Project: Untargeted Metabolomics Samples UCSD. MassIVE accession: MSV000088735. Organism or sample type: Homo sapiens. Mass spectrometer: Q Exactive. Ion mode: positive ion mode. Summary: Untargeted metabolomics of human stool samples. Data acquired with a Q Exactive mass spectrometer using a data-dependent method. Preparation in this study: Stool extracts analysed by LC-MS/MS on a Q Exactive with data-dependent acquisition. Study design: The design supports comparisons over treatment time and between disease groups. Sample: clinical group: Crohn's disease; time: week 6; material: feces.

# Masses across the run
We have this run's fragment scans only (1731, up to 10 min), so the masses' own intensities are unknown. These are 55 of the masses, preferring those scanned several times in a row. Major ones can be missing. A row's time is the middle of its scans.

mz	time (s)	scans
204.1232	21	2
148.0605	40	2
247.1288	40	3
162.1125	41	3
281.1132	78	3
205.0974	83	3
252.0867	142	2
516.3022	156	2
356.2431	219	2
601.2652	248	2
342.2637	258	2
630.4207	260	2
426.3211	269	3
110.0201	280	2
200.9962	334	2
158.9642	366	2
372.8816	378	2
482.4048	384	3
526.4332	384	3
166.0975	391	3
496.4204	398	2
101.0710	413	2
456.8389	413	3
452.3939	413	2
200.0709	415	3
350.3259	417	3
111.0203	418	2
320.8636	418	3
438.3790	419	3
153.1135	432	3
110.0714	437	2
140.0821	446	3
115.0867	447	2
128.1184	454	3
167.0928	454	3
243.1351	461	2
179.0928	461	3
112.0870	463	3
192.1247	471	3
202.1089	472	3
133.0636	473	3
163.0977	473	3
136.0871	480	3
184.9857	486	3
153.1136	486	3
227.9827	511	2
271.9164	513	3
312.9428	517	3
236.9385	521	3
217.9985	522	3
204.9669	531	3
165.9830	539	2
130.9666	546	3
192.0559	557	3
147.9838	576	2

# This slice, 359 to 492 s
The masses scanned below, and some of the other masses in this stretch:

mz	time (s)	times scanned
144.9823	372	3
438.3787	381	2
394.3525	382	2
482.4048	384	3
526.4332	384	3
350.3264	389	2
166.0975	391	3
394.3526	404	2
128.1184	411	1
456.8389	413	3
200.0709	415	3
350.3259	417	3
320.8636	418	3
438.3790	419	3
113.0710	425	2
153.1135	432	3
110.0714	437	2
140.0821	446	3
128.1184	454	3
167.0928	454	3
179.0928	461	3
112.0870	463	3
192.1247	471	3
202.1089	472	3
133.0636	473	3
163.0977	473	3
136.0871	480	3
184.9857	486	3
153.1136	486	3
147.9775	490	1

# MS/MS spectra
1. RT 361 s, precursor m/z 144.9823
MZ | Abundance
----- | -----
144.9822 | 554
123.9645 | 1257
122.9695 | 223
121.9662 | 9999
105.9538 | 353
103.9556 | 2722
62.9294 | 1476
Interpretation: Reads as inorganic or metal-containing ion.

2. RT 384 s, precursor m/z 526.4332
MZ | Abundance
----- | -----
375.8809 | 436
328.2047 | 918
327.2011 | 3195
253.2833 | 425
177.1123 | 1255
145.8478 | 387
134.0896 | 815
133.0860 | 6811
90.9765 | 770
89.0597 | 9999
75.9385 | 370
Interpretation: Ion C27H60NO8+, likely [M+NH4]+ of C27H56O8; structure open.
Ranked candidates for C27H56O8 [M+NH4]+: CCCCCCCCCCCCCOCCOCCOCCOCCOCCOCCOCCO 0.19; CCCCCCCCCCCC(C)OCCOCCOCCOCCOCCOCCOCCO (in silico) 0.10; none of these 0.71
Peak formulas, by exact mass: 327.2011 C14H31O8+

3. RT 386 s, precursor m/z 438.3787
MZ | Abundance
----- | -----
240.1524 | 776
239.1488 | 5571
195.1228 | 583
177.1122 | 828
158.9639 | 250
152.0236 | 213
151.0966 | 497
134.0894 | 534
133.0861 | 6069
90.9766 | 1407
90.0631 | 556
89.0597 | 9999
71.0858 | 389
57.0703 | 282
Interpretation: Ion C23H52NO6+, likely [M+NH4]+ of C23H48O6; structure open.
Ranked candidates for C23H48O6 [M+NH4]+: 2-[2-[2-[2-(2-tridecoxyethoxy)ethoxy]ethoxy]ethoxy]ethanol, CCCCCCCCCCCCCOCCOCCOCCOCCOCCO 0.13; CCCCCCCCCCCC(C)OCCOCCOCCOCCOCCO (in silico) 0.08; CCCCCCCC(CCCCC)OCCOCCOCCOCCOCCO 0.03; none of these 0.76
Peak formulas, by exact mass: 239.1488 C10H23O6+; 195.1228 C8H19O5+; 151.0966 C6H15O4+

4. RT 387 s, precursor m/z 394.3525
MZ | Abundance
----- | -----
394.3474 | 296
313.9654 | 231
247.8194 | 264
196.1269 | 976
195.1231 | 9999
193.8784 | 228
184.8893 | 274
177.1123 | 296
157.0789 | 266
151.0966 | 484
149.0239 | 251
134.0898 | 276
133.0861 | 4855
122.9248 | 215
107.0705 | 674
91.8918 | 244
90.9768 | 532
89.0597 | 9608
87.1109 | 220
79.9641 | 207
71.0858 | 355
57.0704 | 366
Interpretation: Ion C21H48NO5+, likely [M+NH4]+ of C21H44O5; structure open. Likely class: Organooxygen compounds.
Ranked candidates for C21H44O5 [M+NH4]+: 2-[2-[2-(2-tridecoxyethoxy)ethoxy]ethoxy]ethanol, CCCCCCCCCCCCCOCCOCCOCCOCCO 0.13; 2-[2-[2-(2-tridecan-7-yloxyethoxy)ethoxy]ethoxy]ethanol, CCCCCCC(CCCCCC)OCCOCCOCCOCCO 0.06; CCCCCCCCCCCC(C)OCCOCCOCCOCCO (in silico) 0.04; none of these 0.77
Peak formulas, by exact mass: 195.1231 C8H19O5+; 151.0966 C6H15O4+; 107.0705 C4H11O3+

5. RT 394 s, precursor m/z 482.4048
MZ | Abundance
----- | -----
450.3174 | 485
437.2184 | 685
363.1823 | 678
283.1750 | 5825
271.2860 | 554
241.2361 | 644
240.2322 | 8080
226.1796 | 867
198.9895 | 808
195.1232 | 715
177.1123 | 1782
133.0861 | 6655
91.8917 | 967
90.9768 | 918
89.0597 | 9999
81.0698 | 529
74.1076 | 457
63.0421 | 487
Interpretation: Ion formula C25H56NO7+; adduct and structure open. Likely class: Organooxygen compounds.
Peak formulas, by exact mass: 283.1750 C12H27O7+; 240.2322 C15H30NO+; 226.1796 C13H24NO2+; 195.1232 C8H19O5+; 81.0698 C6H9+

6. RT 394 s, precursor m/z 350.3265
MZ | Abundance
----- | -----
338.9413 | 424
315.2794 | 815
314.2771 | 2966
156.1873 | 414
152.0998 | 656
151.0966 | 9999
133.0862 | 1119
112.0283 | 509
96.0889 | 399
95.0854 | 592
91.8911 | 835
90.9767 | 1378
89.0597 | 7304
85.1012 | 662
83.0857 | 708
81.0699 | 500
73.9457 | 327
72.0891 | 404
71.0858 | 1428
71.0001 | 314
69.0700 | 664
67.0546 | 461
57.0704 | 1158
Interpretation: Ion C19H44NO4+, likely [M+NH4]+ of C19H40O4; structure open.
Ranked candidates for C19H40O4 [M+NH4]+: 2-[2-(2-tridecoxyethoxy)ethoxy]ethanol, CCCCCCCCCCCCCOCCOCCOCCO 0.50; 2-[2-(2-tridecan-2-yloxyethoxy)ethoxy]ethanol, CCCCCCCCCCCC(C)OCCOCCOCCO 0.09; none of these 0.41
Peak formulas, by exact mass: 151.0966 C6H15O4+; 95.0854 C7H11+; 85.1012 C6H13+; 83.0857 C6H11+; 81.0699 C6H9+; 71.0858 C5H11+; 69.0700 C5H9+; 67.0546 C5H7+; 57.0704 C4H9+

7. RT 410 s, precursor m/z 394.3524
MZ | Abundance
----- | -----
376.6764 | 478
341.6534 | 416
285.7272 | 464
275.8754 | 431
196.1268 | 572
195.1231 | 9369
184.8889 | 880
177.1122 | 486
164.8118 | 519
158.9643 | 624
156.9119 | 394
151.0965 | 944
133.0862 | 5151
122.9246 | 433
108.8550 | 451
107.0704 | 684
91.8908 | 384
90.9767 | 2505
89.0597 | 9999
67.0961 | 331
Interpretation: Ion C21H48NO5+, likely [M+NH4]+ of C21H44O5; structure open.
Ranked candidates for C21H44O5 [M+NH4]+: 2-[2-[2-(2-tridecoxyethoxy)ethoxy]ethoxy]ethanol, CCCCCCCCCCCCCOCCOCCOCCOCCO 0.13; 2-[2-[2-(2-tridecan-7-yloxyethoxy)ethoxy]ethoxy]ethanol, CCCCCCC(CCCCCC)OCCOCCOCCOCCO 0.06; CCCCCCCCCCCC(C)OCCOCCOCCOCCO (in silico) 0.04; none of these 0.77
Peak formulas, by exact mass: 195.1231 C8H19O5+; 151.0965 C6H15O4+; 107.0704 C4H11O3+

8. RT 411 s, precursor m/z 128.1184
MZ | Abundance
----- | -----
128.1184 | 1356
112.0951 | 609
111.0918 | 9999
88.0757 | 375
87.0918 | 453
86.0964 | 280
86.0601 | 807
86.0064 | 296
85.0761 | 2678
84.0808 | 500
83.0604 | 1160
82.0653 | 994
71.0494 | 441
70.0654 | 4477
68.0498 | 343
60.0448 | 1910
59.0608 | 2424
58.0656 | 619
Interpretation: Ion formula C6H14N3+; adduct and structure open.
Ranked candidates for C6H13N3 [M+H]+: 2-(2-methyl-4,5-dihydroimidazol-1-yl)ethanamine, CC1=NCCN1CCN 0.10; none of these 0.90
Peak formulas, by exact mass: 128.1184 precursor; 111.0918 C6H11N2+; 87.0918 C4H11N2+; 85.0761 C4H9N2+; 84.0808 C5H10N+; 83.0604 C4H7N2+; 82.0653 C5H8N+; 70.0654 C4H8N+; 59.0608 C2H7N2+; 58.0656 C3H8N+

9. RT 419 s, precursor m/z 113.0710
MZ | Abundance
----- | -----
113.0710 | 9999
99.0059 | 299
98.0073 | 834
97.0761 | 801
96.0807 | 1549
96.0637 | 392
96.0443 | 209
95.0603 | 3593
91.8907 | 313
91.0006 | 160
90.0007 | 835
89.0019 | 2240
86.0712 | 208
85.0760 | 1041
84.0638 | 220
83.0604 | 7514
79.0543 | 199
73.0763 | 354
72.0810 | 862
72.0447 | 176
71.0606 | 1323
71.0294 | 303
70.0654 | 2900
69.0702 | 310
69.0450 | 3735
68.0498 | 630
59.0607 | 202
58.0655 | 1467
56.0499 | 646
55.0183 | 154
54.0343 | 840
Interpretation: Ion C5H9N2O+, likely [M+H]+ of C5H8N2O; structure open.
Peak formulas, by exact mass: 113.0710 precursor; 95.0603 C5H7N2+; 85.0760 C4H9N2+; 83.0604 C4H7N2+; 71.0606 C3H7N2+; 70.0654 C4H8N+; 69.0450 C3H5N2+; 68.0498 C4H6N+; 58.0655 C3H8N+; 56.0499 C3H6N+; 54.0343 C3H4N+

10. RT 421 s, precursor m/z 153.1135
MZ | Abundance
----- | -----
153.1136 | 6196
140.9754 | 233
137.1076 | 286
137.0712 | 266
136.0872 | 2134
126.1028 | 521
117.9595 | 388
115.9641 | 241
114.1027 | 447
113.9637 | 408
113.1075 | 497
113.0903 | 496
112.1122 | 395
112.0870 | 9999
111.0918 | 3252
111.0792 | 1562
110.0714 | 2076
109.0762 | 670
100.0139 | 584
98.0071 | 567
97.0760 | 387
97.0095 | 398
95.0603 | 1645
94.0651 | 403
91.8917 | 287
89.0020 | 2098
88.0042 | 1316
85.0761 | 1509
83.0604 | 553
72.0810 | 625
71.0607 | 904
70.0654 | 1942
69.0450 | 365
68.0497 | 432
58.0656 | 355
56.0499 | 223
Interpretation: Ion formula C7H13N4+; adduct and structure open.
Peak formulas, by exact mass: 153.1136 precursor; 136.0872 C7H10N3+; 126.1028 C6H12N3+; 114.1027 C5H12N3+; 113.1075 C6H13N2+; 112.0870 C5H10N3+; 111.0918 C6H11N2+; 110.0714 C5H8N3+; 109.0762 C6H9N2+; 95.0603 C5H7N2+; 94.0651 C6H8N+; 85.0761 C4H9N2+; 83.0604 C4H7N2+; 72.0810 C4H10N+; 71.0607 C3H7N2+; 70.0654 C4H8N+; 68.0497 C4H6N+

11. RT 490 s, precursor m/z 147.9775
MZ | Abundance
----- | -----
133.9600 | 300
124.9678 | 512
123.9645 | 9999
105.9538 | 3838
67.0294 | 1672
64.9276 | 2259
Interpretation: Reads as inorganic or metal-containing ion.

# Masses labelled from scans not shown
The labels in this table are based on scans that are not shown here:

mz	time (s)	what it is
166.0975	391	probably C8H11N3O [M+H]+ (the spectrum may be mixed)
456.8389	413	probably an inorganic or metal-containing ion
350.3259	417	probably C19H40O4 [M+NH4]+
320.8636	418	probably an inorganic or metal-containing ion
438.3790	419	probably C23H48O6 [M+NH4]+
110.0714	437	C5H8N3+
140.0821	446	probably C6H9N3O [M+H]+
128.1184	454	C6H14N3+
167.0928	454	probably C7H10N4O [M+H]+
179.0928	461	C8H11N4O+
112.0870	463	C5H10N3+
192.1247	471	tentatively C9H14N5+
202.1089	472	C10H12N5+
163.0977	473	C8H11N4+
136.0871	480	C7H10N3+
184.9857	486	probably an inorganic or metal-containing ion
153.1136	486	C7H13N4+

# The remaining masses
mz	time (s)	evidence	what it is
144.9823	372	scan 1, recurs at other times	probably an inorganic or metal-containing ion (perhaps background, or a peak's tail)
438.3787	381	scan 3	probably C23H48O6 [M+NH4]+
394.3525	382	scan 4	probably C21H44O5 [M+NH4]+
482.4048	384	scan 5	C25H56NO7+
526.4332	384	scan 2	probably C27H56O8 [M+NH4]+
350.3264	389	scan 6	probably C19H40O4 [M+NH4]+
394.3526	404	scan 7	probably C21H44O5 [M+NH4]+
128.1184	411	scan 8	C6H14N3+
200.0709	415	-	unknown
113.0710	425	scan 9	probably C5H8N2O [M+H]+
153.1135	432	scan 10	C7H13N4+
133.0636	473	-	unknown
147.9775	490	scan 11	probably an inorganic or metal-containing ion